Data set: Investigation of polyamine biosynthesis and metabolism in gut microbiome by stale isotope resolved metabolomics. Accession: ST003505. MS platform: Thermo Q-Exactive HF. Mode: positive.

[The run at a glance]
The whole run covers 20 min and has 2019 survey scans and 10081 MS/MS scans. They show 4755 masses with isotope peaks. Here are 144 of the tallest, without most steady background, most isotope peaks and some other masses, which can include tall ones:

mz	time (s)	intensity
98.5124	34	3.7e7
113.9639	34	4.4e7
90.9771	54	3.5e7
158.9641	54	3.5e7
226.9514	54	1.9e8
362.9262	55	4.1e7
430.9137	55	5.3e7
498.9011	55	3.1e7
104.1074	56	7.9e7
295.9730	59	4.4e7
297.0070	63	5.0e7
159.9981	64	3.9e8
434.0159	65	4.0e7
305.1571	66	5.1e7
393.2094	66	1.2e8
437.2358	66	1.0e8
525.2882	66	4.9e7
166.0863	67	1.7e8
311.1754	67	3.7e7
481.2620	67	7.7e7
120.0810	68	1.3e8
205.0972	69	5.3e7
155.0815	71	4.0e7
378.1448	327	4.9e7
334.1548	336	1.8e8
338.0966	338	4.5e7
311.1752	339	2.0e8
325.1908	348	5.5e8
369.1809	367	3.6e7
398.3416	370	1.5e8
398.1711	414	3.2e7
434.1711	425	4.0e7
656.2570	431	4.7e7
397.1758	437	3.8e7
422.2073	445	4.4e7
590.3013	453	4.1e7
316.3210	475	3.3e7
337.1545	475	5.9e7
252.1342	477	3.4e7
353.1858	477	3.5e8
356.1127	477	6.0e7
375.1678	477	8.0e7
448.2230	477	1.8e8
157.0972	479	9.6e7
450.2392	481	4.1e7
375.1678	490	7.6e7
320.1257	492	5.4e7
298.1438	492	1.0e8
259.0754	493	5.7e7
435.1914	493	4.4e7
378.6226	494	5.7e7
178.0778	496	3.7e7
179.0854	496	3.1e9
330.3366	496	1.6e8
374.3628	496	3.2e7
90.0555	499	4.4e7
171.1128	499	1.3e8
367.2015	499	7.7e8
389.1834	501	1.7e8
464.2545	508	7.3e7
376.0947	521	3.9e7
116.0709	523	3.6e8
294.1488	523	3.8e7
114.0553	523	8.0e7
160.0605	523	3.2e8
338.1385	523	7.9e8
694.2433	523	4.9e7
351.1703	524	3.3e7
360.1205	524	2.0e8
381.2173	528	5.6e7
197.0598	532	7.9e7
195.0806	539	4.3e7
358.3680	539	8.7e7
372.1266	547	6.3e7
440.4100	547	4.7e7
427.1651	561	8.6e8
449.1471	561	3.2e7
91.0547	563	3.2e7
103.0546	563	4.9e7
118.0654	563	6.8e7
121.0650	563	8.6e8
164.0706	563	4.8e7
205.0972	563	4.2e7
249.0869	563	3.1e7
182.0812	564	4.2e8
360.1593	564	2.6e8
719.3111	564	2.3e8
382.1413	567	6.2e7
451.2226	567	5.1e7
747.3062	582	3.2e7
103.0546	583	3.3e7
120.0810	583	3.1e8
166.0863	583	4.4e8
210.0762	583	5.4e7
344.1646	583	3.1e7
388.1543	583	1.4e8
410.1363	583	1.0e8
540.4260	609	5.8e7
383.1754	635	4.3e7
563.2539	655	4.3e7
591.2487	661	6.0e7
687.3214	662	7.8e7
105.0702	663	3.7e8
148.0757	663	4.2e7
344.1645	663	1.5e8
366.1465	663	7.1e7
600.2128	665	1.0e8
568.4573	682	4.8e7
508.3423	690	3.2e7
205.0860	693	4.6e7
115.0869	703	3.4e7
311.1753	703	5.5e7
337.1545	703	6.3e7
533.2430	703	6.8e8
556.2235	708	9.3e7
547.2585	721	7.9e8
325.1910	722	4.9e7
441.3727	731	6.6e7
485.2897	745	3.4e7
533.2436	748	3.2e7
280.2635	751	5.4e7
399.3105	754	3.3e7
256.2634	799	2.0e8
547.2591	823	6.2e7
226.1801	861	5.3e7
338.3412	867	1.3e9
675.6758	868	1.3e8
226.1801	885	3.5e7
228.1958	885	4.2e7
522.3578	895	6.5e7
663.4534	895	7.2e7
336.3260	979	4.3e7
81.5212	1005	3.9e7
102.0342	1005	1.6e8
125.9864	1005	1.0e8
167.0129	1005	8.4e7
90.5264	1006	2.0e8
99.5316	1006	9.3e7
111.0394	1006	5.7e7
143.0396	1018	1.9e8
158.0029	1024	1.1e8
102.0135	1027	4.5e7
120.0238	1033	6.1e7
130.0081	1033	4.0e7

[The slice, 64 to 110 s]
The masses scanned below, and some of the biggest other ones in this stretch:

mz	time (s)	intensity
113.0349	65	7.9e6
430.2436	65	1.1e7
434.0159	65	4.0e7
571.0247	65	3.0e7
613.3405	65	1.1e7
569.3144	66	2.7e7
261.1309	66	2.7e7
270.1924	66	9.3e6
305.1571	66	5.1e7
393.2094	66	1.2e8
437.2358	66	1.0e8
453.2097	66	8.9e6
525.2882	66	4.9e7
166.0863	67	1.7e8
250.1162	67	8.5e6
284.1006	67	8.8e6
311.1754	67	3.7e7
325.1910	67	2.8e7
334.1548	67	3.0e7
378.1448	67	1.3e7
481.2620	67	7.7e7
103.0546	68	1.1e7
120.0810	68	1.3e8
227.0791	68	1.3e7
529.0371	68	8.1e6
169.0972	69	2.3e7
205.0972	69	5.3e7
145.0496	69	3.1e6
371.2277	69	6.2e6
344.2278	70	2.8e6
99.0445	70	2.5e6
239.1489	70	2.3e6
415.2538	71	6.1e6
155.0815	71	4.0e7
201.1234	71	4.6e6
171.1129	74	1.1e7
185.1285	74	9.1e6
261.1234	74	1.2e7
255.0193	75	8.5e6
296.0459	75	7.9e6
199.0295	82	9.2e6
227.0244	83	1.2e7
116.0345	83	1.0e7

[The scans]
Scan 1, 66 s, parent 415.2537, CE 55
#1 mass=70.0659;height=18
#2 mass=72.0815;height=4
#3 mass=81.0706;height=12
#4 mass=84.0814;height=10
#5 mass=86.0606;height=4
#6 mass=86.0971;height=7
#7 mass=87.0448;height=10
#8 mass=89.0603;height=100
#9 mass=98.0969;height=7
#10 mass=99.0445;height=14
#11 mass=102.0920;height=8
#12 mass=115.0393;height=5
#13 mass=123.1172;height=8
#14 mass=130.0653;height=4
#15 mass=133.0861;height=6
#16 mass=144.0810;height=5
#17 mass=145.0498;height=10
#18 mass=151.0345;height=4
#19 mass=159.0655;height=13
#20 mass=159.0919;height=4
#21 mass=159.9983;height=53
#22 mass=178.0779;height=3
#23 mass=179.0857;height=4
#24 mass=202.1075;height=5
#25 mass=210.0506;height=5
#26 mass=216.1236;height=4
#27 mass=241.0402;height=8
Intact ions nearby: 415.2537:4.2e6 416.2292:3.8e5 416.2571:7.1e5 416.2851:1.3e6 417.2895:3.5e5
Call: Small ions: 159.0655 C7H11O4+, 144.0810 C10H10N+, 133.0861 C6H13O3+, 123.1172 C9H15+, 115.0393 C5H7O3+, 102.0920 C5H12NO+, 99.0445 C5H7O2+, 98.0969 C6H12N+, 89.0603 C4H9O2+, 87.0448 C4H7O2+, 86.0971 C5H12N+, 84.0814 C5H10N+, 81.0706 C6H9+. Possible markers: 89.0603 (polyethylene glycol unit).

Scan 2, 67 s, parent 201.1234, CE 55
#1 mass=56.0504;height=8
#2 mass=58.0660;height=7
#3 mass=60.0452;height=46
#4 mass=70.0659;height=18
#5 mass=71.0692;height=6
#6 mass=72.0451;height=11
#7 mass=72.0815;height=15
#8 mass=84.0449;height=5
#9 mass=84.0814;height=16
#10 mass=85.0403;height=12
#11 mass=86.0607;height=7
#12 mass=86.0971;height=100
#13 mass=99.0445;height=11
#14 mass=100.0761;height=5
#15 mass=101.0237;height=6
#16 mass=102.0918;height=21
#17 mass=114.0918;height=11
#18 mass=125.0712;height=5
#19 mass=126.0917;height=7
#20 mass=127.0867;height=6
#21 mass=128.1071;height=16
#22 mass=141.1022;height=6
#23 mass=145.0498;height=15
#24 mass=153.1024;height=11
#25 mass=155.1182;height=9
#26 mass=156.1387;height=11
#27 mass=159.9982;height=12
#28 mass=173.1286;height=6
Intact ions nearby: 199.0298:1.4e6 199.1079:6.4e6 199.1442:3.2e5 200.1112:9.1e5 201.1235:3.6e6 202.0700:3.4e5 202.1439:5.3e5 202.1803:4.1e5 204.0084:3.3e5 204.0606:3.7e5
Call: The ion is C9H17N2O3+. Estimated probability 1.00.
Peaks:
  m/z 56.0504 C3H6N+
  m/z 58.0660 C3H8N+
  m/z 60.0452 C2H6NO+
  m/z 70.0659 C4H8N+
  m/z 72.0451 C3H6NO+
  m/z 72.0815 C4H10N+
  m/z 84.0449 C4H6NO+
  m/z 84.0814 C5H10N+
  m/z 85.0403 C3H5N2O+
  m/z 86.0607 C4H8NO+
  m/z 86.0971 C5H12N+
  m/z 99.0445 C5H7O2+
  m/z 100.0761 C5H10NO+
  m/z 101.0237 C4H5O3+
  m/z 102.0918 C5H12NO+ (C4H5NO2 lost)
  m/z 114.0918 C6H12NO+ (C3H5NO2 lost)
  m/z 125.0712 C6H9N2O+ (C3H8O2 lost)
  m/z 126.0917 C7H12NO+ (C2H5NO2 lost)
  m/z 127.0867 C6H11N2O+ (C3H6O2 lost)
  m/z 128.1071 C7H14NO+ (C2H3NO2 lost)
  m/z 141.1022 C7H13N2O+ (C2H4O2 lost)
  m/z 153.1024 C8H13N2O+ (CH4O2 lost)
  m/z 155.1182 C8H15N2O+ (CH2O2 lost)
  m/z 173.1286 C8H17N2O2+ (CO lost)

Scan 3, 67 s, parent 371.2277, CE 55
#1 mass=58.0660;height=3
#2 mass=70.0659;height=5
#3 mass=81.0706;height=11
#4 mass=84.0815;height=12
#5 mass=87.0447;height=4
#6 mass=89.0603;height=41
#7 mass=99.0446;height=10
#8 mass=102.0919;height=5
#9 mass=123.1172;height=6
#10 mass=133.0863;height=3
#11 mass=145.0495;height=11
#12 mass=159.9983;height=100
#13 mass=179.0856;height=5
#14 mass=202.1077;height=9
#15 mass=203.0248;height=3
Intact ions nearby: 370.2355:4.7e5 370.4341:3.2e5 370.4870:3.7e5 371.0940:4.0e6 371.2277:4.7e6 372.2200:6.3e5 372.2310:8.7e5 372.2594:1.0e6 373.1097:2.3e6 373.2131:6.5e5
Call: Small ions: 123.1172 C9H15+, 102.0919 C5H12NO+, 99.0446 C5H7O2+, 89.0603 C4H9O2+, 84.0815 C5H10N+, 81.0706 C6H9+. Possible markers: 89.0603 (polyethylene glycol unit). The spectrum may be mixed.

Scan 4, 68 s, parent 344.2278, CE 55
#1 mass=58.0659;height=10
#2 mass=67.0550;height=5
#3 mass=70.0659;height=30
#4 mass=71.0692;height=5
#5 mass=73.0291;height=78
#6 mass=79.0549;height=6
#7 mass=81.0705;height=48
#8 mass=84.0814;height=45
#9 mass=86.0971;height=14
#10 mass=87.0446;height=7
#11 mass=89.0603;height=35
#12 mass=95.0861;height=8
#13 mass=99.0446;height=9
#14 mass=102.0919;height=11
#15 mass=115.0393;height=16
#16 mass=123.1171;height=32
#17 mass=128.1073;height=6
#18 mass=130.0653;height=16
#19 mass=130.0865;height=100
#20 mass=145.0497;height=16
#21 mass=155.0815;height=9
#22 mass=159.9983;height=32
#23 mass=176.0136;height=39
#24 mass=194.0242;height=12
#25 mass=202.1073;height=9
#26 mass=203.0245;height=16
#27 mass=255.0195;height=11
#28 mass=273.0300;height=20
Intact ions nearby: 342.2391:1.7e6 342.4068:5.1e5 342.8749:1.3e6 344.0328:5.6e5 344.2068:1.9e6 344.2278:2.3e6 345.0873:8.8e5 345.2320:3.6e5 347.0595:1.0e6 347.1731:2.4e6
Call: Tentative composition C14H34NO8+. The call may need more than this one scan. Estimated probability 0.61. The spectrum may be mixed.
Peaks:
  m/z 67.0550 C5H7+
  m/z 73.0291 C3H5O2+
  m/z 79.0549 C6H7+
  m/z 81.0705 C6H9+
  m/z 87.0446 C4H7O2+
  m/z 89.0603 C4H9O2+
  m/z 95.0861 C7H11+
  m/z 99.0446 C5H7O2+
  m/z 115.0393 C5H7O3+
  m/z 123.1171 C9H15+
  m/z 145.0497 C6H9O4+

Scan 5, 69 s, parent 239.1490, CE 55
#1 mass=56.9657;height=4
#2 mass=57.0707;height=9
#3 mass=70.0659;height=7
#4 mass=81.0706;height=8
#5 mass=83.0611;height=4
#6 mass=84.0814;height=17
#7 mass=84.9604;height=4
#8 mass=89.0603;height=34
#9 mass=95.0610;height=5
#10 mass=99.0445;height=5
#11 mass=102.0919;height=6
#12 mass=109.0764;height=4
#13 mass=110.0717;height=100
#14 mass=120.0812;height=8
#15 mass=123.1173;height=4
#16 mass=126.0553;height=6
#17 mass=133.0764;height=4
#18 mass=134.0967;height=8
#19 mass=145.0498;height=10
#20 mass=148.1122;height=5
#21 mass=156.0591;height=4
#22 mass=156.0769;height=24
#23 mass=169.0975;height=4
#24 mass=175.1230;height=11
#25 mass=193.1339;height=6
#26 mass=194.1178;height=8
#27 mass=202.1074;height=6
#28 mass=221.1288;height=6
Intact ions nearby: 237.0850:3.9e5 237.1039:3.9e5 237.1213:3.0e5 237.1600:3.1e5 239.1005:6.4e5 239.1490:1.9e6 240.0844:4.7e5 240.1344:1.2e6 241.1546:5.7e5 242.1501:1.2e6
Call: Small ions: 156.0769 C6H10N3O2+, 134.0967 C9H12N+, 126.0553 C6H8NO2+, 120.0812 C8H10N+, 110.0717 C5H8N3+, 102.0919 C5H12NO+, 89.0603 C4H9O2+, 84.0814 C5H10N+, 81.0706 C6H9+, 70.0659 C4H8N+. Possible markers: 110.0717 (histidine immonium), 89.0603 (polyethylene glycol unit), 84.0814 (lysine or pipecolate immonium).

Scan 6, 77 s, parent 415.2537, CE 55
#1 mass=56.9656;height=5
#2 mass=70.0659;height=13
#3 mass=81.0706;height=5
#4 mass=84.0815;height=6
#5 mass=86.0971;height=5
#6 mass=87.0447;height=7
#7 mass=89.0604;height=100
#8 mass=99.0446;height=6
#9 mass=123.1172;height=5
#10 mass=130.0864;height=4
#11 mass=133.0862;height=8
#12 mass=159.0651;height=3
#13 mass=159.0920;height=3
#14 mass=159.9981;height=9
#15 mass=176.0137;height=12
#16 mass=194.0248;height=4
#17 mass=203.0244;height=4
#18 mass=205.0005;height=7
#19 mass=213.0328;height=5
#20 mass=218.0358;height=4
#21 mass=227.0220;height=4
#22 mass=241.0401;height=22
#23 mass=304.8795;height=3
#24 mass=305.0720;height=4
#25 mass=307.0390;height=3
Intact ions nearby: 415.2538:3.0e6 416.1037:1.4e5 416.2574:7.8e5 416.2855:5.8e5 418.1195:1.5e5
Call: Small ions: 133.0862 C6H13O3+, 123.1172 C9H15+, 99.0446 C5H7O2+, 89.0604 C4H9O2+, 87.0447 C4H7O2+, 84.0815 C5H10N+, 81.0706 C6H9+, 70.0659 C4H8N+. Possible markers: 89.0604 (polyethylene glycol unit).

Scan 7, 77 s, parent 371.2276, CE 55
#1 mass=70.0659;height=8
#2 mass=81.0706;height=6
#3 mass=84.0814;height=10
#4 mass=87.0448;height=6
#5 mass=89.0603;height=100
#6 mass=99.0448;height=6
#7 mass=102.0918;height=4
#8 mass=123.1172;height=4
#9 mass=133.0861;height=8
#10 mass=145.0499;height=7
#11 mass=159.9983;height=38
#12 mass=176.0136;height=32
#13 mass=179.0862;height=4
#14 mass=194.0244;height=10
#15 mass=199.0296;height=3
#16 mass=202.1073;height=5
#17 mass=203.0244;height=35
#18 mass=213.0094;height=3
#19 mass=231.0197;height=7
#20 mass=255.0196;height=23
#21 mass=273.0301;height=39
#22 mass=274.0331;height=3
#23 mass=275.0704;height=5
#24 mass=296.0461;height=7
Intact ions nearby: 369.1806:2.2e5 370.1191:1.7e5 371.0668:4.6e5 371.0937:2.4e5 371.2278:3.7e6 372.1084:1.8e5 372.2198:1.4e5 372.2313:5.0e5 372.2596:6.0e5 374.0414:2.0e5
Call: Tentatively Octaethylene glycol, OCCOCCOCCOCCOCCOCCOCCOCCO (C16H34O9, [M+H]+). Much of the strong signal is not assigned to this ion.

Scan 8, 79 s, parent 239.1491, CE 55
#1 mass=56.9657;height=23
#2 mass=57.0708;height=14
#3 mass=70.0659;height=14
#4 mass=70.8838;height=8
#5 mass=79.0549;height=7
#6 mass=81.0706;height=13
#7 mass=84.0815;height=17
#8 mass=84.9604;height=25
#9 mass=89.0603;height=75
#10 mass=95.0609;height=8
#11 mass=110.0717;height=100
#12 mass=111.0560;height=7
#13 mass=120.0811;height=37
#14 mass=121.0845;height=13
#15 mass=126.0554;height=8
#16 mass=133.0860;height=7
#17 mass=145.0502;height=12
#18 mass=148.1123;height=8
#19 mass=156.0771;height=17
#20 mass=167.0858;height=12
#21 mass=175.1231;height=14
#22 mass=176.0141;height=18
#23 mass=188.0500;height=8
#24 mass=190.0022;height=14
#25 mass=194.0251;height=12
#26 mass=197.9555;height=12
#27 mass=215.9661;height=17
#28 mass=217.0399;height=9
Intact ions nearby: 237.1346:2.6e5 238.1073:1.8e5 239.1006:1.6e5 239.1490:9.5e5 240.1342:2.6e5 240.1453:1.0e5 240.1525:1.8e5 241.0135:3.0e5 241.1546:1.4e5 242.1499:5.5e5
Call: Small ions: 156.0771 C6H10N3O2+, 133.0860 C6H13O3+, 126.0554 C6H8NO2+, 120.0811 C8H10N+, 111.0560 C5H7N2O+, 110.0717 C5H8N3+, 95.0609 C5H7N2+, 89.0603 C4H9O2+, 84.0815 C5H10N+, 70.0659 C4H8N+. Possible markers: 120.0811 (phenylalanine immonium), 110.0717 (histidine immonium), 89.0603 (polyethylene glycol unit).

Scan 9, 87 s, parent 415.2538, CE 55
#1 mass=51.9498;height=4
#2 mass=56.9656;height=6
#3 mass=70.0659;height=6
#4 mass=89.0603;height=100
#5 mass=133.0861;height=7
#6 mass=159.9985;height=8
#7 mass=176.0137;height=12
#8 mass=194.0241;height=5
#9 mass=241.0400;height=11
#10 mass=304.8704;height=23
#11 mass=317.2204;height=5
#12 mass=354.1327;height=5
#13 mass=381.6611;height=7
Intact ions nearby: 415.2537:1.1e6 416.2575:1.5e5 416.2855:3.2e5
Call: [M+H]+ of C18H38O10, probably Nonaethylene glycol, OCCOCCOCCOCCOCCOCCOCCOCCOCCO. Estimated probability 0.77.
Peaks:
  m/z 89.0603 C4H9O2+ (*CCOCCO)
  m/z 133.0861 C6H13O3+ (*CCOCCOCCO)
Chance of each structure for C18H38O10 [M+H]+:
  Nonaethylene glycol, OCCOCCOCCOCCOCCOCCOCCOCCOCCO: 0.77
  COCOCOCCCOCOCCCOCOCCCOCCOCCO: 0.04
  OCCOCCOCCOCC(COCCO)COCCOCCOCCO: 0.03
  something else: 0.16

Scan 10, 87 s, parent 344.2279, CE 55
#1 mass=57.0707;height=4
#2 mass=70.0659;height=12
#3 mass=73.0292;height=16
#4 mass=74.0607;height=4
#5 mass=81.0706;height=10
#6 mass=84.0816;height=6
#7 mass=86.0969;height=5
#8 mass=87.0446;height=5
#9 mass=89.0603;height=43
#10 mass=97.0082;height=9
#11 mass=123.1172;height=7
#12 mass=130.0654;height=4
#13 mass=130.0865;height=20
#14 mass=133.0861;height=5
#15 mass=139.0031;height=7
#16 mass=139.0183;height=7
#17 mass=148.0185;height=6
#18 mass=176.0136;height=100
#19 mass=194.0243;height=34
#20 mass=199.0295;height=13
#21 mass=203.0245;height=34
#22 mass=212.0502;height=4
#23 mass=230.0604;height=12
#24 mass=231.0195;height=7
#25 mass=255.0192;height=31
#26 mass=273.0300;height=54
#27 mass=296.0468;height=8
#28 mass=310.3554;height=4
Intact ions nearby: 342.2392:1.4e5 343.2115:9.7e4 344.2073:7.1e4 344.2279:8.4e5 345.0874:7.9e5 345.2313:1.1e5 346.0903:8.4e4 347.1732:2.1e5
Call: Tentative composition C14H34NO8+. Another ion of the same compound would help confirm this.

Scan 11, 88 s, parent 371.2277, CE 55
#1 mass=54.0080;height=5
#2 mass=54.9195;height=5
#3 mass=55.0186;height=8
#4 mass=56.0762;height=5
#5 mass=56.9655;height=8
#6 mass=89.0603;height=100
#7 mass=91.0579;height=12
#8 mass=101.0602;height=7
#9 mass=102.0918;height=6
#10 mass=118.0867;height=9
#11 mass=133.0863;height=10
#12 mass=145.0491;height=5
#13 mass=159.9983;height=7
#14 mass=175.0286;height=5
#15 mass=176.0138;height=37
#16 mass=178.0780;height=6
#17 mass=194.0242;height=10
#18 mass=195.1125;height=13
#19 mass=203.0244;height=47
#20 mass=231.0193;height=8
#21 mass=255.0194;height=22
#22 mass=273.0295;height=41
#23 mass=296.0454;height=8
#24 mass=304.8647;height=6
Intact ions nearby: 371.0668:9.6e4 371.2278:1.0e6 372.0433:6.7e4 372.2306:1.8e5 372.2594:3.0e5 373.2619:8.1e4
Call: Tentatively Octaethylene glycol, OCCOCCOCCOCCOCCOCCOCCOCCO (C16H34O9, [M+H]+). Much of the strong signal is not assigned to this ion.

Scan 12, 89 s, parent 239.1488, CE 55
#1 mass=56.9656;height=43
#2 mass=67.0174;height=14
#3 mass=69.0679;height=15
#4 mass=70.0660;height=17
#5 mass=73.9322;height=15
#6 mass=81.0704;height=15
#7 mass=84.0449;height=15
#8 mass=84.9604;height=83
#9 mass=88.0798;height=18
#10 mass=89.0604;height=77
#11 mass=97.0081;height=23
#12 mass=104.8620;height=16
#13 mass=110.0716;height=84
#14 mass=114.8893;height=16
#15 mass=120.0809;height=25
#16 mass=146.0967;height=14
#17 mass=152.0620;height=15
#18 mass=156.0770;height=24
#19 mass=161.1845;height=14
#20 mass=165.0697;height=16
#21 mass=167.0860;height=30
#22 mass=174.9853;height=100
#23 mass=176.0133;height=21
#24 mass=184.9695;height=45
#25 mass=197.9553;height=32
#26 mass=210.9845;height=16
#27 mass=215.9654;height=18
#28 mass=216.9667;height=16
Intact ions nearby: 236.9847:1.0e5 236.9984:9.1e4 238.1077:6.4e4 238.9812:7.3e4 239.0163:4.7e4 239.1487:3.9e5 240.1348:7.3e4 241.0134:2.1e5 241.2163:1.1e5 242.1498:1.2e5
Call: Small ions: 156.0770 C6H10N3O2+, 120.0809 C8H10N+, 110.0716 C5H8N3+, 89.0604 C4H9O2+, 84.0449 C4H6NO+, 81.0704 C6H9+. Possible markers: 120.0809 (phenylalanine immonium), 110.0716 (histidine immonium), 89.0604 (polyethylene glycol unit).

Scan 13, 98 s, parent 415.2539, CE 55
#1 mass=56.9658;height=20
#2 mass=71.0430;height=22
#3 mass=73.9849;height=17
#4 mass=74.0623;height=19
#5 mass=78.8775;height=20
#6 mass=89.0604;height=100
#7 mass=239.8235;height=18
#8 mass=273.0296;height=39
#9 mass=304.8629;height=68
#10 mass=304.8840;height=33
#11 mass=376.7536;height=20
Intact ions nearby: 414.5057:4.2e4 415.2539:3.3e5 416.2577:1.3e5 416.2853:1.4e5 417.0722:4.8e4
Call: [M+H]+ of C18H38O10, probably Nonaethylene glycol, OCCOCCOCCOCCOCCOCCOCCOCCOCCO. Much of the strong signal is not assigned to this ion.

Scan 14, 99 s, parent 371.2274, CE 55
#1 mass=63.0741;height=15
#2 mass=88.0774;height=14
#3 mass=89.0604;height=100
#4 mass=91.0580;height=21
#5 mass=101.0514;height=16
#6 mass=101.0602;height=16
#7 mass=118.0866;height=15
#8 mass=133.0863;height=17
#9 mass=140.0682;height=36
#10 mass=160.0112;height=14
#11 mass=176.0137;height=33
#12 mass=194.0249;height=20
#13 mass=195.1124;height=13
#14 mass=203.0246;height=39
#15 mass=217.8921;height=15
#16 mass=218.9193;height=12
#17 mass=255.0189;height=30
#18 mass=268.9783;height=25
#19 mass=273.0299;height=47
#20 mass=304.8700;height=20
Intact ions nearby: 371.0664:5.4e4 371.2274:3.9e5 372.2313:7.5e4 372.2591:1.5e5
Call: Octaethylene glycol, OCCOCCOCCOCCOCCOCCOCCOCCO; C16H34O9, [M+H]+. No standard was run. Much of the strong signal is not assigned to this ion.

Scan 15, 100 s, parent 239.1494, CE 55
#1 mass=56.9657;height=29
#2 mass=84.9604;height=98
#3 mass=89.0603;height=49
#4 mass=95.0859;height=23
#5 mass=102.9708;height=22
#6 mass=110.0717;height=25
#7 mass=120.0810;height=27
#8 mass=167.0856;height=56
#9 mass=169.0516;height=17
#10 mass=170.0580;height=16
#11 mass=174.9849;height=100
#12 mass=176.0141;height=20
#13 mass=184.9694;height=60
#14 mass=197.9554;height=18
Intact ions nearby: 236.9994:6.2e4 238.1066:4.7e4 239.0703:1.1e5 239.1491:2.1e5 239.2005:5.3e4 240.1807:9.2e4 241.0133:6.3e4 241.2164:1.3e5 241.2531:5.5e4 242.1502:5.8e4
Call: Small ions: 120.0810 C8H10N+, 110.0717 C5H8N3+, 89.0603 C4H9O2+. Possible markers: 120.0810 (phenylalanine immonium), 110.0717 (histidine immonium), 89.0603 (polyethylene glycol unit).

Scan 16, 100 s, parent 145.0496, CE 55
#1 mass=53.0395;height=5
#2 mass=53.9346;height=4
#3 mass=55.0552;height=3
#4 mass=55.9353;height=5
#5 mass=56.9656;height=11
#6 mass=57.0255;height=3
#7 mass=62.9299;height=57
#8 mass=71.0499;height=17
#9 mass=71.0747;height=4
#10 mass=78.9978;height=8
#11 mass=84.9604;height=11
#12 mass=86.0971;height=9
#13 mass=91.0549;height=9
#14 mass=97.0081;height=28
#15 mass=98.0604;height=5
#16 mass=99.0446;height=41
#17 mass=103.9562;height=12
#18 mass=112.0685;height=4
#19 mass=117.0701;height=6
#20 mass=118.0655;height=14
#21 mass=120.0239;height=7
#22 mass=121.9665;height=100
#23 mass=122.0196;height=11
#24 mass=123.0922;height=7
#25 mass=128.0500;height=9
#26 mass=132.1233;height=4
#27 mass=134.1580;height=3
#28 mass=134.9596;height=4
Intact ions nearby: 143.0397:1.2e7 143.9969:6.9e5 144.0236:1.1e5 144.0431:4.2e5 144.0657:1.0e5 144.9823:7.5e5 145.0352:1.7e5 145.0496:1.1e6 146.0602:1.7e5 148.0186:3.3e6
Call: The ion is C6H9O4+. Much of the strong signal is not assigned to this ion.

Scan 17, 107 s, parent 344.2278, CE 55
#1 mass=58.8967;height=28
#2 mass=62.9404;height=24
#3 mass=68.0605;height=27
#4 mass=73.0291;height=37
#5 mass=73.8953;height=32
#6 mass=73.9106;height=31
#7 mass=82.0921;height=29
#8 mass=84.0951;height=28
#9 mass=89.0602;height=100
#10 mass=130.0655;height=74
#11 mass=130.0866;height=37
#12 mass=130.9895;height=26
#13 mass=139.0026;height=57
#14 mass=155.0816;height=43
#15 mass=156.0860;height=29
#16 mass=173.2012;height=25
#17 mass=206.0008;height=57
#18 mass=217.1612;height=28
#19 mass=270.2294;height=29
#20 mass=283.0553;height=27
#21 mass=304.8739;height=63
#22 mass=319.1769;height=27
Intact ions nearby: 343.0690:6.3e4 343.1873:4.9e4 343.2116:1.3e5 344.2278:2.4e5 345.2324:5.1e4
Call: Tentative composition C14H34NO8+. Much of the strong signal is not assigned to this ion.

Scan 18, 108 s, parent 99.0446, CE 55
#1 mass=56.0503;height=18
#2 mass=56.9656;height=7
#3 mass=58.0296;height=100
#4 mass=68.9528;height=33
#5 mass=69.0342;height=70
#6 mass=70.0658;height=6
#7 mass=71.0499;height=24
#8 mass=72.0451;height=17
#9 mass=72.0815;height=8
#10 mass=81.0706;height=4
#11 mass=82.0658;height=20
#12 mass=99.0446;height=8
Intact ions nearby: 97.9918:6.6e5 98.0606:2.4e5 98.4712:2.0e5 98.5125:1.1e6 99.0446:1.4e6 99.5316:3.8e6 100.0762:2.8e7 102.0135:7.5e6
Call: This mass peaks at the same time as that of scan 2, whose fragments include this mass, so it may be a piece formed before the scan. From this scan alone: Losses from the precursor: CH2O to 69.0342. Small ions: 71.0499 C4H7O+, 69.0342 C4H5O+. The spectrum may be mixed.

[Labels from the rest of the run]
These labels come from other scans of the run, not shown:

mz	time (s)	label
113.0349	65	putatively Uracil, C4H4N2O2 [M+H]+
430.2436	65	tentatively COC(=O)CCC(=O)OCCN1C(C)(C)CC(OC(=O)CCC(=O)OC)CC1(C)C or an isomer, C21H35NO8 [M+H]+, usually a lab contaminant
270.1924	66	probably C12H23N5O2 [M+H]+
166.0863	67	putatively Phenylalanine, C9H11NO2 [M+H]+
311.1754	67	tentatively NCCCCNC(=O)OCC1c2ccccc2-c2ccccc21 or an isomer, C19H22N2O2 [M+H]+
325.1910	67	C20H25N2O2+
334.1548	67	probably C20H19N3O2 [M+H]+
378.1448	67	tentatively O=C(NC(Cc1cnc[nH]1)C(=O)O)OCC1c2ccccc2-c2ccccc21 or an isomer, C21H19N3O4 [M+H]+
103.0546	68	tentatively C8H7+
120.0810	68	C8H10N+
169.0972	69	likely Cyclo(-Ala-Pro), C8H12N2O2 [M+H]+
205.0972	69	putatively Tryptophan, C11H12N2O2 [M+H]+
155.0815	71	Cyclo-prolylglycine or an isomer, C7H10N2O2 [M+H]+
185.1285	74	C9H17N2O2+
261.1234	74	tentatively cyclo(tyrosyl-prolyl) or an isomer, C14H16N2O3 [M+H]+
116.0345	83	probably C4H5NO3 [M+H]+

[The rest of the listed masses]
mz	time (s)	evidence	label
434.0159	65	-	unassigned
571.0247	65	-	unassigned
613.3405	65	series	probably a PEG-type polymer or detergent, in a series with steps of C2H4O
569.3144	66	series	probably a PEG-type polymer or detergent, in a series with steps of C2H4O
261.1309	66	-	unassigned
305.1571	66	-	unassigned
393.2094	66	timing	probably [M+Na]+ of the molecule that gives 371.2277 (likely Octaethylene glycol), usually a lab contaminant
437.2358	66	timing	probably [M+Na]+ of the molecule that gives 415.2538 (likely Nonaethylene glycol), usually a lab contaminant
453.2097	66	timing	probably [M+K]+ of the molecule that gives 415.2538 (likely Nonaethylene glycol), usually a lab contaminant
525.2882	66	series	probably a PEG-type polymer or detergent, in a series with steps of C2H4O
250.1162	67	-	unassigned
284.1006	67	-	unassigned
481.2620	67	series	probably a PEG-type polymer or detergent, in a series with steps of C2H4O
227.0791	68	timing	probably [M+Na]+ of the molecule that gives 205.0972 (putatively Tryptophan)
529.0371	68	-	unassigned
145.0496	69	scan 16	probably C6H9O4+ (the spectrum may be mixed)
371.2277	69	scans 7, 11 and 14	likely Octaethylene glycol, C16H34O9 [M+H]+ (the spectrum may be mixed), usually a lab contaminant
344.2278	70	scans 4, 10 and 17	tentatively C14H34NO8+ (the spectrum may be mixed)
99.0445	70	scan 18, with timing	probably an in-source fragment of the molecule that gives 201.1234 (C9H17N2O3+)
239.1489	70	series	probably a PEG-type polymer or detergent, in a series with steps of C2H4O
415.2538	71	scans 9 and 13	likely Nonaethylene glycol, C18H38O10 [M+H]+, usually a lab contaminant
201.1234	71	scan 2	C9H17N2O3+
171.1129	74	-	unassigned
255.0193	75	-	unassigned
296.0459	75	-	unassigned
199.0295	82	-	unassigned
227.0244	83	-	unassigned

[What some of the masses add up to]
- At 69 s, 2 masses probably come from one molecule, putatively Tryptophan (C11H12N2O2): 205.0972 [M+H]+ and 227.0791 [M+Na]+.
- At 69 s, 2 masses probably come from one molecule, likely Octaethylene glycol (C16H34O9), usually a lab contaminant: 371.2277 [M+H]+ and 393.2094 [M+Na]+.
- At 71 s, 3 masses probably come from one molecule, likely Nonaethylene glycol (C18H38O10), usually a lab contaminant: 415.2538 [M+H]+, 437.2358 [M+Na]+ and 453.2097 [M+K]+.